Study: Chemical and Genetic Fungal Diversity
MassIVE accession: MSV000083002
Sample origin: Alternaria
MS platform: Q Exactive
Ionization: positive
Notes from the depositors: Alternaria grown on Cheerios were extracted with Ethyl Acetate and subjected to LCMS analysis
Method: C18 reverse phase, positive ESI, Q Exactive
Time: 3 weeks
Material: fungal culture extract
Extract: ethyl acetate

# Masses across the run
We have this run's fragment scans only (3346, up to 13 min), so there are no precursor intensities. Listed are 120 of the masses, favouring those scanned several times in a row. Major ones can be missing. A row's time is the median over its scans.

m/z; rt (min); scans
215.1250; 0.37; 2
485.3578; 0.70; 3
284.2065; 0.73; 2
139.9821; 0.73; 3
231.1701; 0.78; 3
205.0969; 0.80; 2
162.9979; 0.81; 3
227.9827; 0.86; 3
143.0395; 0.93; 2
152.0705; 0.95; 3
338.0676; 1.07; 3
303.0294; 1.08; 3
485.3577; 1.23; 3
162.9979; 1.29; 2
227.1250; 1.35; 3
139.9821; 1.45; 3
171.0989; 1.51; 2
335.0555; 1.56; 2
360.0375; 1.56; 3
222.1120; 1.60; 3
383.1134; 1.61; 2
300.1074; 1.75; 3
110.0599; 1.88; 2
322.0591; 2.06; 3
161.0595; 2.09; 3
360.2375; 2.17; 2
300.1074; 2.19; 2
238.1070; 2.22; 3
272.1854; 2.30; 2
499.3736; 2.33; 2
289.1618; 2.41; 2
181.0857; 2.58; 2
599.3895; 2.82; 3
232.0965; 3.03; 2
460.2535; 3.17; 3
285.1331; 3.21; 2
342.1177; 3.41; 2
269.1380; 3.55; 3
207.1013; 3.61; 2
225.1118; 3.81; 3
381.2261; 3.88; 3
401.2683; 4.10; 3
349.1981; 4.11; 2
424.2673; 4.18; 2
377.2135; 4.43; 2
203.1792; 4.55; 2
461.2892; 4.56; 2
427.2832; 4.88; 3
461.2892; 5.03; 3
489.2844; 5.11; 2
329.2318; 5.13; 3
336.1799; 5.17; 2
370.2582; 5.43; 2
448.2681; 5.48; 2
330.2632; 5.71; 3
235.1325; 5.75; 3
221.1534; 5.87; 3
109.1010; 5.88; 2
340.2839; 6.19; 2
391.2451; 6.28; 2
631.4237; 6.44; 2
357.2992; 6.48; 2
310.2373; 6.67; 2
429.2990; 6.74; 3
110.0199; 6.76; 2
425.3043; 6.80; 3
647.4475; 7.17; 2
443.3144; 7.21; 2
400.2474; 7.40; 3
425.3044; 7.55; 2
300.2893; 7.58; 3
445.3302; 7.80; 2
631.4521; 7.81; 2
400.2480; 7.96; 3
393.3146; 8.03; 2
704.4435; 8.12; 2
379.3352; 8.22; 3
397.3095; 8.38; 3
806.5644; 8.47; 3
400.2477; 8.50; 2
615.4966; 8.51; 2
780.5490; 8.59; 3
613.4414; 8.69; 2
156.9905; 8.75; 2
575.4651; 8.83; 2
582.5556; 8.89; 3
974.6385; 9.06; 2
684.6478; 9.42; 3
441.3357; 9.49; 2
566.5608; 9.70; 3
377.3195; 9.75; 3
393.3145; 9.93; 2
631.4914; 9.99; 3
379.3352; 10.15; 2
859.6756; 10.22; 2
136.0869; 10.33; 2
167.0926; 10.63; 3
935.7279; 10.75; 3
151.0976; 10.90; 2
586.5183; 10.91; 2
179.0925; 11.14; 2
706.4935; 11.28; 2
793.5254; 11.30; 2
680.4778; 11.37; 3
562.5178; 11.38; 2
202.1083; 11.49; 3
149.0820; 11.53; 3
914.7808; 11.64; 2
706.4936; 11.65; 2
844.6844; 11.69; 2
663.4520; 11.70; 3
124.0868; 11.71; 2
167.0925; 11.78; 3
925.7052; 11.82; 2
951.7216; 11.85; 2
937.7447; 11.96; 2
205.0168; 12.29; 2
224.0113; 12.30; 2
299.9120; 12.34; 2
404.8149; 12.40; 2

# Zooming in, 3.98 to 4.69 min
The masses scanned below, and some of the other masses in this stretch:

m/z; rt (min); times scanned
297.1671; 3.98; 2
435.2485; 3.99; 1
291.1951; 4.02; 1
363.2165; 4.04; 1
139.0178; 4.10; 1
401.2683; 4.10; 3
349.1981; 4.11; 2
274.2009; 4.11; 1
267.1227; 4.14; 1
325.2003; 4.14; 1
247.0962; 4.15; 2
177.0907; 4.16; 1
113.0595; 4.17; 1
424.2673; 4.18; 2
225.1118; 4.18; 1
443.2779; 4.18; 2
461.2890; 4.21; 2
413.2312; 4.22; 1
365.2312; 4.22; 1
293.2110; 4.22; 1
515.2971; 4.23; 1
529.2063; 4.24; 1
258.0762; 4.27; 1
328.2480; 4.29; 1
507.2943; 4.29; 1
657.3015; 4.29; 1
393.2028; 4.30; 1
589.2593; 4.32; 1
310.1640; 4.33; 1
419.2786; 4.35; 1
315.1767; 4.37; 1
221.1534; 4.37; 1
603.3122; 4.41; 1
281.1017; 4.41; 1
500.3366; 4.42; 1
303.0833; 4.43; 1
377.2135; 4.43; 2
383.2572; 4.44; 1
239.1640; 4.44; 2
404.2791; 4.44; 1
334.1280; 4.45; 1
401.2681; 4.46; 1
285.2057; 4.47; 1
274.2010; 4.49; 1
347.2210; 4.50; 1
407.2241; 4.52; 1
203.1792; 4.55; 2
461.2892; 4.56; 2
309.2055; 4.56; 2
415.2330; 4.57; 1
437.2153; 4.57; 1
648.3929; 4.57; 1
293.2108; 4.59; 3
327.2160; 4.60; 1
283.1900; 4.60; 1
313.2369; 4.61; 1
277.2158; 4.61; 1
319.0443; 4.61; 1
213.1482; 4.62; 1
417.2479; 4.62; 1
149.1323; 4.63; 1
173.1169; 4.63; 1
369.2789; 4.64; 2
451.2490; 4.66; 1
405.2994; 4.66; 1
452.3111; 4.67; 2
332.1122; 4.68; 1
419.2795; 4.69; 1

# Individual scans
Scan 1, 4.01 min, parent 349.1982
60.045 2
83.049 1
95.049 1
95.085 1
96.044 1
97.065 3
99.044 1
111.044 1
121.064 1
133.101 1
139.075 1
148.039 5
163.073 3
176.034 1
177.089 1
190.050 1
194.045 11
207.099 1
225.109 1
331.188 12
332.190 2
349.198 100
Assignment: Best ion formula, uncertain: C18H30NaO5+. This scan alone may not settle the call.

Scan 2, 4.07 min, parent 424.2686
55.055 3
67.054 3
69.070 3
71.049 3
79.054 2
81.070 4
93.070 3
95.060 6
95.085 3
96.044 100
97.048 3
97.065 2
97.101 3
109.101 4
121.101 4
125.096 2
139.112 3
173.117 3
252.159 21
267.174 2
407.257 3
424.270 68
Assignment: Low-mass fragments fit 96.044 C5H6NO+. Tentative formulas, best first: C23H38NO6+ 0.63.

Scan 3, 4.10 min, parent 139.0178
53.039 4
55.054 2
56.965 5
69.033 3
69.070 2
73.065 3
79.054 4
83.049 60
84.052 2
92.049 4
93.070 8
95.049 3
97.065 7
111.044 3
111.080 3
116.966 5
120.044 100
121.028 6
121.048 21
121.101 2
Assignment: Probably not a sample metabolite as such: calcium adduct ion, CaC4H7N2O+. This scan alone may not settle the call.

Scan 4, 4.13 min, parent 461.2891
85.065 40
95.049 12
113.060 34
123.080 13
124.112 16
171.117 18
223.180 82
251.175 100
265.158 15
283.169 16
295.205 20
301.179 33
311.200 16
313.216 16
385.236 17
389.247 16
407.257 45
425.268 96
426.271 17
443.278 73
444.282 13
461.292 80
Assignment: Mass differences fit H2O to 443.278, 2 H2O to 425.268, 3 H2O to 407.257. Low-mass fragments fit 171.117 C13H15+, 124.112 C8H14N+, 123.080 C8H11O+, 113.060 C6H9O2+, 95.049 C6H7O+, 85.065 C5H9O+.

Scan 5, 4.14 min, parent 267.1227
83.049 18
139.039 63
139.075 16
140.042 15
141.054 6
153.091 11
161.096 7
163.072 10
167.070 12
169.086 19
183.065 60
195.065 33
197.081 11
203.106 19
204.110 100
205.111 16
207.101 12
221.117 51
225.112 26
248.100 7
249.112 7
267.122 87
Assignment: Best ion formula, uncertain: C14H19O5+.
Annotated peaks: 83.049 C5H7O+; 139.039 C7H7O3+; 139.075 C8H11O2+; 141.054 C7H9O3+; 153.091 C9H13O2+; 161.096 C11H13O+; 167.070 C9H11O3+; 169.086 C9H13O3+ loss of C5H6O2; 183.065 C9H11O4+ loss of C5H8O; 195.065 C10H11O4+ loss of C4H8O; 197.081 C10H13O4+ loss of C4H6O; 203.106 C13H15O2+ loss of CH2O2 + H2O; 207.101 C12H15O3+ loss of C2H4O2; 221.117 C13H17O3+ loss of CH2O2; 225.112 C12H17O4+ loss of C2H2O; 249.112 C14H17O4+ loss of H2O; 267.122 C14H19O5+ precursor

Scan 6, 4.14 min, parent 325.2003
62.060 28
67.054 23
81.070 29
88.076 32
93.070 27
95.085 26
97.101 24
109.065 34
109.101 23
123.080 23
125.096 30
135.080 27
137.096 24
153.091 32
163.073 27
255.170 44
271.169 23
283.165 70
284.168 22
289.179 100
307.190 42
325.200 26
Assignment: Best ion formula, uncertain: C18H29O5+.
Annotated peaks: 67.054 C5H7+; 81.070 C6H9+; 93.070 C7H9+; 95.085 C7H11+; 97.101 C7H13+; 109.065 C7H9O+; 109.101 C8H13+; 123.080 C8H11O+; 125.096 C8H13O+; 135.080 C9H11O+; 137.096 C9H13O+; 153.091 C9H13O2+; 271.169 C18H23O2+ loss of 3 H2O; 289.179 C18H25O3+ loss of 2 H2O; 307.190 C18H27O4+ loss of H2O; 325.200 C18H29O5+ precursor

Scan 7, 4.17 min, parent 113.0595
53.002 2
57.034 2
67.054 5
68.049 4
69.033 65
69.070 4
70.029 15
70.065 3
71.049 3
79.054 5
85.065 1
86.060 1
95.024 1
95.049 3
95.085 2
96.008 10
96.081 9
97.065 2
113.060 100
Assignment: Tentatively (Hydroxyethyl)methacrylate, C=C(C)C(=O)OCCO (C6H10O3, [M+H-H2O]+).
Possible structures for C6H10O3 [M+H-H2O]+ (probability): 0.66 (Hydroxyethyl)methacrylate, C=C(C)C(=O)OCCO; 0.34 none of these
Annotated peaks: 67.054 C5H7+ loss of CH2O2; 69.033 C4H5O+ loss of C2H4O; 69.070 C5H9+ loss of CO2; 71.049 C4H7O+ loss of C2H2O; 95.049 C6H7O+ loss of H2O; 113.060 C6H9O2+ precursor

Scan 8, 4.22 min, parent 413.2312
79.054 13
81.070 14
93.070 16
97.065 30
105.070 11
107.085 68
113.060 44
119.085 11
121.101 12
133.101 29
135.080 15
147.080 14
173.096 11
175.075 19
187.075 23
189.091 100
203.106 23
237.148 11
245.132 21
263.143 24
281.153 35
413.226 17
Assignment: Best ion formula, uncertain: C25H33O5+.
Annotated peaks: 79.054 C6H7+; 81.070 C6H9+; 93.070 C7H9+; 97.065 C6H9O+; 105.070 C8H9+; 107.085 C8H11+; 113.060 C6H9O2+; 119.085 C9H11+; 133.101 C10H13+; 135.080 C9H11O+; 147.080 C10H11O+; 173.096 C12H13O+; 175.075 C11H11O2+; 187.075 C12H11O2+; 189.091 C12H13O2+; 203.106 C13H15O2+; 237.148 C14H21O3+; 263.143 C19H19O+; 281.153 C19H21O2+

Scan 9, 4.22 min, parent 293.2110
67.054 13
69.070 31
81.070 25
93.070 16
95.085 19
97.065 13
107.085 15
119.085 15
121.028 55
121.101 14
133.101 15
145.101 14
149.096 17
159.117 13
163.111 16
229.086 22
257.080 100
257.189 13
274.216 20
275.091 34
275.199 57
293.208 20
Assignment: Composition C18H29O3+; not identified further.
Annotated peaks: 67.054 C5H7+; 69.070 C5H9+; 81.070 C6H9+; 93.070 C7H9+; 95.085 C7H11+; 97.065 C6H9O+; 107.085 C8H11+; 119.085 C9H11+; 121.028 C7H5O2+; 133.101 C10H13+; 145.101 C11H13+; 149.096 C10H13O+; 159.117 C12H15+; 163.111 C11H15O+; 257.189 C18H25O+ loss of 2 H2O; 275.199 C18H27O2+ loss of H2O; 293.208 C18H29O3+ precursor

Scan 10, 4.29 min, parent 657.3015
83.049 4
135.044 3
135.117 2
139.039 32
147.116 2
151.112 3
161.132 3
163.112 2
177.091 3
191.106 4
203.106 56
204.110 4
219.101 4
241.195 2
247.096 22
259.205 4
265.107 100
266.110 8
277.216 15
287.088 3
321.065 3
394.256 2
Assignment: Low-mass fragments fit 139.039 C7H7O3+. Tentative formulas, best first: C34H45N2O11+ 0.09.

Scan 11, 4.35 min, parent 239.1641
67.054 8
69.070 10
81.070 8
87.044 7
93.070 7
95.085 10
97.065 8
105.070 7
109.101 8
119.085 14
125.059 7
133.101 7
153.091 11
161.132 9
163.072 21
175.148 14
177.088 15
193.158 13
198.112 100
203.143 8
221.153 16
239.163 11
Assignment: Best ion formula, uncertain: C14H23O3+. Much of the strong signal is not assigned to this ion.

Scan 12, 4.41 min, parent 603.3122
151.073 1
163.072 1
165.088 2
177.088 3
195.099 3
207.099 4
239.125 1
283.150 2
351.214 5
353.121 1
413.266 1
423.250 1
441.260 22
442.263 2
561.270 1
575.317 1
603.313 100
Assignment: C31H48NaO10+; most likely C31H48O10 as [M+Na]+. No structure assigned.
Annotated peaks: 163.072 C8H12NaO2+; 165.088 C8H14NaO2+; 177.088 C9H14NaO2+; 195.099 C9H16NaO3+; 207.099 C10H16NaO3+; 351.214 C18H32NaO5+; 413.266 C24H38NaO4+; 441.260 C25H38NaO5+; 575.317 C30H48NaO9+ loss of CO; 603.313 C31H48NaO10+ precursor

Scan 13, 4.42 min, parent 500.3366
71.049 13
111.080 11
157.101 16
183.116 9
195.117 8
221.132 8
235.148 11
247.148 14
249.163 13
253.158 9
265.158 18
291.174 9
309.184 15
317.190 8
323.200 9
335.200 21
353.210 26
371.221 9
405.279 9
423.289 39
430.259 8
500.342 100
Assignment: Tentative formulas, best first: C30H46NO5+ 0.72. Under C30H46NO5+: assigned product ions: 430.259 C25H36NO5+, 423.289 C28H39O3+, 405.279 C28H37O2+, 371.221 C23H31O4+, 353.210 C23H29O3+, 323.200 C22H27O2+, 309.184 C21H25O2+, 265.158 C19H21O+, 253.158 C18H21O+, 249.163 C19H21+, 247.148 C19H19+, 235.148 C18H19+, 221.132 C17H17+, 195.117 C15H15+, 183.116 C14H15+, 157.101 C12H13+, 111.080 C7H11O+, 71.049 C4H7O+.

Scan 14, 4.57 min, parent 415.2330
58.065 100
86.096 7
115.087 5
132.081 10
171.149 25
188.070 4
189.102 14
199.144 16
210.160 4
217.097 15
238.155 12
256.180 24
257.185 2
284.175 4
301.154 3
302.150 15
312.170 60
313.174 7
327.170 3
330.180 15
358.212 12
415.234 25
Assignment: Neutral formula C22H30N4O4 ([M+H]+); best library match Tentoxin, SMILES CC(C)CC1NC(=O)C(C)N(C)C(=O)CNC(=O)C(=Cc2ccccc2)N(C)C1=O. Isomers are not excluded. Belongs to Organic acids and derivatives / Carboxylic acids and derivatives.
Annotated peaks: 58.065 C3H8N+; 86.096 C5H12N+; 115.087 C5H11N2O+; 132.081 C9H10N+; 171.149 C9H19N2O+; 188.070 C11H10NO2+; 189.102 C11H13N2O+; 199.144 C10H19N2O2+; 210.160 C11H20N3O+; 217.097 C12H13N2O2+; 238.155 C12H20N3O2+; 256.180 C16H22N3+; 284.175 C17H22N3O+; 301.154 C17H21N2O3+; 302.150 C16H20N3O3+; 312.170 C18H22N3O2+; 327.170 C19H23N2O3+ loss of C3H8N2O; 330.180 C18H24N3O3+ loss of C4H7NO; 358.212 C20H28N3O3+ loss of C2H3NO; 415.234 C22H31N4O4+ precursor

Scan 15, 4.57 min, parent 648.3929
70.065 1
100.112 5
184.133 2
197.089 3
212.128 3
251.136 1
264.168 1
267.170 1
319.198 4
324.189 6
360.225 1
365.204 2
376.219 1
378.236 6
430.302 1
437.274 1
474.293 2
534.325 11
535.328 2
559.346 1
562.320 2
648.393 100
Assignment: C31H55N5NaO8+; most likely C31H55N5O8 as [M+Na]+. No structure assigned. Class: Peptidomimetics.
Annotated peaks: 70.065 C4H8N+; 100.112 C6H14N+; 184.133 C10H18NO2+; 197.089 C7H14N2NaO3+; 212.128 C11H18NO3+; 251.136 C11H20N2NaO3+; 264.168 C12H23N3NaO2+; 267.170 C14H23N2O3+; 319.198 C16H28N2NaO3+; 324.189 C14H27N3NaO4+; 360.225 C18H31N3NaO3+; 365.204 C17H30N2NaO5+; 378.236 C18H33N3NaO4+; 437.274 C20H38N4NaO5+; 534.325 C25H45N5NaO6+; 559.346 C28H48N4NaO6+ loss of C3H7NO2; 562.320 C26H45N5NaO7+ loss of C5H10O; 648.393 C31H55N5NaO8+ precursor

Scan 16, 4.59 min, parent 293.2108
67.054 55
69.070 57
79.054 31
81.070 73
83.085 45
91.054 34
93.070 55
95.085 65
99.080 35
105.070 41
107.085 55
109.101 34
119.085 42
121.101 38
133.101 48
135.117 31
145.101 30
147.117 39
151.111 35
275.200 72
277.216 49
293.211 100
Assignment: Composition C18H29O3+; not identified further.
Annotated peaks: 67.054 C5H7+; 69.070 C5H9+; 79.054 C6H7+; 81.070 C6H9+; 83.085 C6H11+; 91.054 C7H7+; 93.070 C7H9+; 95.085 C7H11+; 99.080 C6H11O+; 105.070 C8H9+; 107.085 C8H11+; 109.101 C8H13+; 119.085 C9H11+; 133.101 C10H13+; 135.117 C10H15+; 145.101 C11H13+; 147.117 C11H15+; 151.111 C10H15O+; 275.200 C18H27O2+ loss of H2O; 293.211 C18H29O3+ precursor

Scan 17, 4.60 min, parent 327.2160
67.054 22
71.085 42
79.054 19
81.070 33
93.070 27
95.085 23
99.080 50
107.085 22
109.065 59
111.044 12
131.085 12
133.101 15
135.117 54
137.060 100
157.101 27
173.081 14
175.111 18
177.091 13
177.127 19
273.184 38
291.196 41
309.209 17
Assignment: C18H31O5+; most likely C18H30O5 as [M+H]+. No structure assigned.
Annotated peaks: 67.054 C5H7+; 71.085 C5H11+; 79.054 C6H7+; 81.070 C6H9+; 93.070 C7H9+; 95.085 C7H11+; 99.080 C6H11O+; 107.085 C8H11+; 109.065 C7H9O+; 111.044 C6H7O2+; 131.085 C10H11+; 133.101 C10H13+; 135.117 C10H15+; 137.060 C8H9O2+; 157.101 C12H13+; 173.081 C8H13O4+; 175.111 C12H15O+; 177.091 C11H13O2+; 177.127 C12H17O+; 273.184 C18H25O2+ loss of 3 H2O; 291.196 C18H27O3+ loss of 2 H2O

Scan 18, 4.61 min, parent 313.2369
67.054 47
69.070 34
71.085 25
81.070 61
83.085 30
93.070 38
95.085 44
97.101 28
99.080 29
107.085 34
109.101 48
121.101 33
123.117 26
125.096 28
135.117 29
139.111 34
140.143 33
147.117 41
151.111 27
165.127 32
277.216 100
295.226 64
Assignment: Composition C18H33O4+; not identified further.
Annotated peaks: 67.054 C5H7+; 69.070 C5H9+; 71.085 C5H11+; 81.070 C6H9+; 83.085 C6H11+; 93.070 C7H9+; 95.085 C7H11+; 97.101 C7H13+; 99.080 C6H11O+; 107.085 C8H11+; 109.101 C8H13+; 123.117 C9H15+; 125.096 C8H13O+; 135.117 C10H15+; 139.111 C9H15O+; 147.117 C11H15+; 151.111 C10H15O+; 165.127 C11H17O+; 277.216 C18H29O2+ loss of 2 H2O; 295.226 C18H31O3+ loss of H2O

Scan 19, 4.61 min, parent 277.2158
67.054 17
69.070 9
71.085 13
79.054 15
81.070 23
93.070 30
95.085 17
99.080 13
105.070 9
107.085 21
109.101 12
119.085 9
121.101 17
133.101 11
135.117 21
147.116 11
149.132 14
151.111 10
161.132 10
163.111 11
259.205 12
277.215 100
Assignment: Composition C18H29O2+; not identified further.
Annotated peaks: 67.054 C5H7+; 69.070 C5H9+; 71.085 C5H11+; 79.054 C6H7+; 81.070 C6H9+; 93.070 C7H9+; 95.085 C7H11+; 99.080 C6H11O+; 105.070 C8H9+; 107.085 C8H11+; 109.101 C8H13+; 119.085 C9H11+; 133.101 C10H13+; 135.117 C10H15+; 147.116 C11H15+; 149.132 C11H17+; 151.111 C10H15O+; 161.132 C12H17+; 163.111 C11H15O+; 259.205 C18H27O+ loss of H2O; 277.215 C18H29O2+ precursor

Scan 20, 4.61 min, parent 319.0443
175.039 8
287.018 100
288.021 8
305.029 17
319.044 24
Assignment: Composition C15H11O8+; not identified further.
Annotated peaks: 175.039 C10H7O3+; 305.029 C14H9O8+ loss of CH2; 319.044 C15H11O8+ precursor

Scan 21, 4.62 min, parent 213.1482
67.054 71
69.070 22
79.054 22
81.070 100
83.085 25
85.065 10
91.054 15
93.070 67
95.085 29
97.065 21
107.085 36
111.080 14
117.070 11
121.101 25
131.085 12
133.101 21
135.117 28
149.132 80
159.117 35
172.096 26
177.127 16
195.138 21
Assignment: Composition C12H21O3+; not identified further.
Annotated peaks: 67.054 C5H7+; 69.070 C5H9+; 79.054 C6H7+; 81.070 C6H9+; 83.085 C6H11+; 85.065 C5H9O+; 91.054 C7H7+; 93.070 C7H9+; 95.085 C7H11+; 97.065 C6H9O+; 107.085 C8H11+; 111.080 C7H11O+; 117.070 C9H9+; 131.085 C10H11+; 133.101 C10H13+; 135.117 C10H15+ loss of C2H6O3; 149.132 C11H17+ loss of CH2O2 + H2O; 159.117 C12H15+ loss of 3 H2O; 177.127 C12H17O+ loss of 2 H2O; 195.138 C12H19O2+ loss of H2O

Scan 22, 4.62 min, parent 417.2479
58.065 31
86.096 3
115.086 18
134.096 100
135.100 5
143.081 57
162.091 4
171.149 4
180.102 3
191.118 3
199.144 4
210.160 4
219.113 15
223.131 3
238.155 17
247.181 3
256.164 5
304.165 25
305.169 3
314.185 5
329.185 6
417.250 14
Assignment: C22H33N4O4+; most likely C22H32N4O4 as [M+H]+. No structure assigned. Class: Carboxylic acids and derivatives.
Possible structures for C22H32N4O4 [M+H]+ (probability): 0.14 CC(C)CC1N=C(O)C(C)N(C)C(=O)CN=C(O)C(Cc2ccccc2)N(C)C1=O; 0.03 CC(C)CC1NC(=O)C(Cc2ccccc2)N(C)C(=O)CNC(=O)C(C)N(C)C1=O (in silico); 0.83 none of these
Annotated peaks: 58.065 C3H8N+; 115.086 C5H11N2O+; 134.096 C9H12N+; 143.081 C6H11N2O2+; 162.091 C10H12NO+; 171.149 C9H19N2O+; 210.160 C11H20N3O+; 219.113 C12H15N2O2+; 238.155 C12H20N3O2+; 256.164 C12H22N3O3+; 304.165 C16H22N3O3+; 314.185 C18H24N3O2+; 329.185 C19H25N2O3+ loss of C3H8N2O; 417.250 C22H33N4O4+ precursor

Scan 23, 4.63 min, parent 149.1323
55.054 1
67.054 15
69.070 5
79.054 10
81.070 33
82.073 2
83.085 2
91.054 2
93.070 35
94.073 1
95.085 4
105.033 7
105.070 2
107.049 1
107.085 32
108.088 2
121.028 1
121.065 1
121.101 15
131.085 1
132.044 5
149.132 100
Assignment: Composition C11H17+; not identified further.
Annotated peaks: 67.054 C5H7+ loss of C6H10; 69.070 C5H9+ loss of C6H8; 79.054 C6H7+ loss of C5H10; 81.070 C6H9+ loss of C5H8; 83.085 C6H11+ loss of C5H6; 91.054 C7H7+ loss of C4H10; 93.070 C7H9+ loss of C4H8; 95.085 C7H11+ loss of C4H6; 105.070 C8H9+ loss of C3H8; 107.085 C8H11+ loss of C3H6; 149.132 C11H17+ precursor

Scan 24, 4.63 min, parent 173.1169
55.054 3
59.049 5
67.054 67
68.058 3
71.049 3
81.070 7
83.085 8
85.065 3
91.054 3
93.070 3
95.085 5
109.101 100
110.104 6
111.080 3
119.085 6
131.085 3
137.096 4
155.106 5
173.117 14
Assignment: Composition C9H17O3+; not identified further.
Annotated peaks: 59.049 C3H7O+; 67.054 C5H7+; 81.070 C6H9+ loss of C3H8O3; 83.085 C6H11+ loss of C3H6O3; 95.085 C7H11+ loss of C2H6O3; 109.101 C8H13+ loss of CH2O2 + H2O; 119.085 C9H11+ loss of 3 H2O; 155.106 C9H15O2+ loss of H2O; 173.117 C9H17O3+ precursor

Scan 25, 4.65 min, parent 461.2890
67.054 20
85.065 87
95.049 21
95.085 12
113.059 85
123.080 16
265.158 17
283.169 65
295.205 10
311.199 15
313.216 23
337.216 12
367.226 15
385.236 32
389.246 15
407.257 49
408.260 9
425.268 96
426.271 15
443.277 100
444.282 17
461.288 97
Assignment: Composition C27H41O6+; not identified further.
Annotated peaks: 67.054 C5H7+; 85.065 C5H9O+; 95.049 C6H7O+; 95.085 C7H11+; 113.059 C6H9O2+; 123.080 C8H11O+; 283.169 C19H23O2+; 295.205 C21H27O+; 311.199 C21H27O2+; 313.216 C21H29O2+; 367.226 C24H31O3+; 385.236 C24H33O4+ loss of C3H8O2; 389.246 C27H33O2+; 407.257 C27H35O3+ loss of 3 H2O; 425.268 C27H37O4+ loss of 2 H2O; 443.277 C27H39O5+ loss of H2O; 461.288 C27H41O6+ precursor

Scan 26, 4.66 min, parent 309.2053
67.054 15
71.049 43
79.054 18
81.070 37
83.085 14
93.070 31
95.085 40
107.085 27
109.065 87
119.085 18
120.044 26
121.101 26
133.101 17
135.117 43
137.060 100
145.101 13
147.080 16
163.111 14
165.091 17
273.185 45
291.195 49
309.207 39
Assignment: Elutes with scan 17, and together they fit one molecule, C18H30O5, as [M+H]+ there and [M+H-H2O]+ here. That would make the ion C18H29O4+.
Annotated peaks: 67.054 C5H7+; 71.049 C4H7O+; 79.054 C6H7+; 81.070 C6H9+; 83.085 C6H11+; 93.070 C7H9+; 95.085 C7H11+; 107.085 C8H11+; 109.065 C7H9O+; 119.085 C9H11+; 133.101 C10H13+; 135.117 C10H15+; 137.060 C8H9O2+; 145.101 C11H13+; 147.080 C10H11O+; 163.111 C11H15O+; 165.091 C10H13O2+; 273.185 C18H25O2+ loss of 2 H2O; 291.195 C18H27O3+ loss of H2O; 309.207 C18H29O4+ precursor

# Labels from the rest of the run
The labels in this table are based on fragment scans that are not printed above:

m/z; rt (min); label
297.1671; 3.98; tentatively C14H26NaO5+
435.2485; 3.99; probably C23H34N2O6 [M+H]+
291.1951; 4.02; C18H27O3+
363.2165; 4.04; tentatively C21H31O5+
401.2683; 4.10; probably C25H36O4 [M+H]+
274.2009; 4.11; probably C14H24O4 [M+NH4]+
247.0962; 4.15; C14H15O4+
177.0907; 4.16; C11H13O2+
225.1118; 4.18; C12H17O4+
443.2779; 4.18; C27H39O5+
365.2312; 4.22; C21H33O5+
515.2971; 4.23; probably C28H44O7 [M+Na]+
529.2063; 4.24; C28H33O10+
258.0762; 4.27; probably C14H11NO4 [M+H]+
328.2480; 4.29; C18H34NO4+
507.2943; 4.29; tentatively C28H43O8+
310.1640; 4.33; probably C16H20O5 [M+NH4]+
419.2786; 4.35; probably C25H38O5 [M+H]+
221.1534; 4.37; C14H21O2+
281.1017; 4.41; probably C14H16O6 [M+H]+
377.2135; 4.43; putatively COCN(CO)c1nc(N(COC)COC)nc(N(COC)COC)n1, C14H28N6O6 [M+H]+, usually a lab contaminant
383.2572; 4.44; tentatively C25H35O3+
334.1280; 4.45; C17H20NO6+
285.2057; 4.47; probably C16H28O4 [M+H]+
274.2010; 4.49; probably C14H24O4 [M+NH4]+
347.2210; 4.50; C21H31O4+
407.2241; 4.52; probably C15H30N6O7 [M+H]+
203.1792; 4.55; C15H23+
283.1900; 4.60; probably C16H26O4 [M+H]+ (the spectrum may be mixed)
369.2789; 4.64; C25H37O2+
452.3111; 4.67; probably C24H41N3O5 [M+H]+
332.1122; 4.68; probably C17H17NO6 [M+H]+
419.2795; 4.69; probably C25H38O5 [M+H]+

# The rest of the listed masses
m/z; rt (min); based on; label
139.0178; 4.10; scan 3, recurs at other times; probably a calcium adduct ion (perhaps background, or a peak's tail)
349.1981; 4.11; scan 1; tentatively C18H30NaO5+
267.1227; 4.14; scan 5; tentatively C14H19O5+
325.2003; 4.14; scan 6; tentatively C18H29O5+
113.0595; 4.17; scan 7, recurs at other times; tentatively (Hydroxyethyl)methacrylate, C6H10O3 [M+H-H2O]+, usually a lab contaminant (perhaps background, or a peak's tail)
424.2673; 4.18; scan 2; unlabelled
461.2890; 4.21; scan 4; unlabelled
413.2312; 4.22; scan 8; tentatively C25H33O5+
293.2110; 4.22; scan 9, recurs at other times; C18H29O3+ (perhaps background, or a peak's tail)
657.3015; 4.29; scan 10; unlabelled
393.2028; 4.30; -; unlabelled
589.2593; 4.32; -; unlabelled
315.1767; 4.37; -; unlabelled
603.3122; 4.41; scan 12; probably C31H48O10 [M+Na]+
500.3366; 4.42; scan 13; unlabelled
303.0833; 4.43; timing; probably [M+Na]+ of the molecule that gives 281.1017 (C14H16O6)
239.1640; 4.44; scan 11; tentatively C14H23O3+ (the spectrum may be mixed)
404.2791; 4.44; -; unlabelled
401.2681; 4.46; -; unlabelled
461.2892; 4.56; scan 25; C27H41O6+
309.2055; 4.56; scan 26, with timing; probably [M+H-H2O]+ of the molecule that gives 327.2160 (C18H30O5)
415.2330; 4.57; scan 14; putatively Tentoxin or an isomer, C22H30N4O4 [M+H]+
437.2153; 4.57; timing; probably [M+Na]+ of the molecule that gives 415.2330 (putatively Tentoxin or an isomer)
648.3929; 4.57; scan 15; probably C31H55N5O8 [M+Na]+
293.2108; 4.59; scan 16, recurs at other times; C18H29O3+ (perhaps background, or a peak's tail)
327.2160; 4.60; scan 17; probably C18H30O5 [M+H]+
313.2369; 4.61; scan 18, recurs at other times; C18H33O4+ (perhaps background, or a peak's tail)
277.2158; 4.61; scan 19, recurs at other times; C18H29O2+ (perhaps background, or a peak's tail)
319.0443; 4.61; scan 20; C15H11O8+
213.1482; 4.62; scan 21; C12H21O3+
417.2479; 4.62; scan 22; probably C22H32N4O4 [M+H]+
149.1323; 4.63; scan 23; C11H17+
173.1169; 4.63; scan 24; C9H17O3+
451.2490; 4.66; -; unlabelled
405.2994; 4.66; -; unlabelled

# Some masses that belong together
- At 4.41 min, 2 masses probably come from one molecule, C14H16O6: 281.1017 [M+H]+ and 303.0833 [M+Na]+.
- At 4.57 min, 2 masses probably come from one molecule, putatively Tentoxin or an isomer (C22H30N4O4): 415.2330 [M+H]+ and 437.2153 [M+Na]+.
- At 4.60 min, 2 masses probably come from one molecule, C18H30O5: 327.2160 [M+H]+ and 309.2055 [M+H-H2O]+.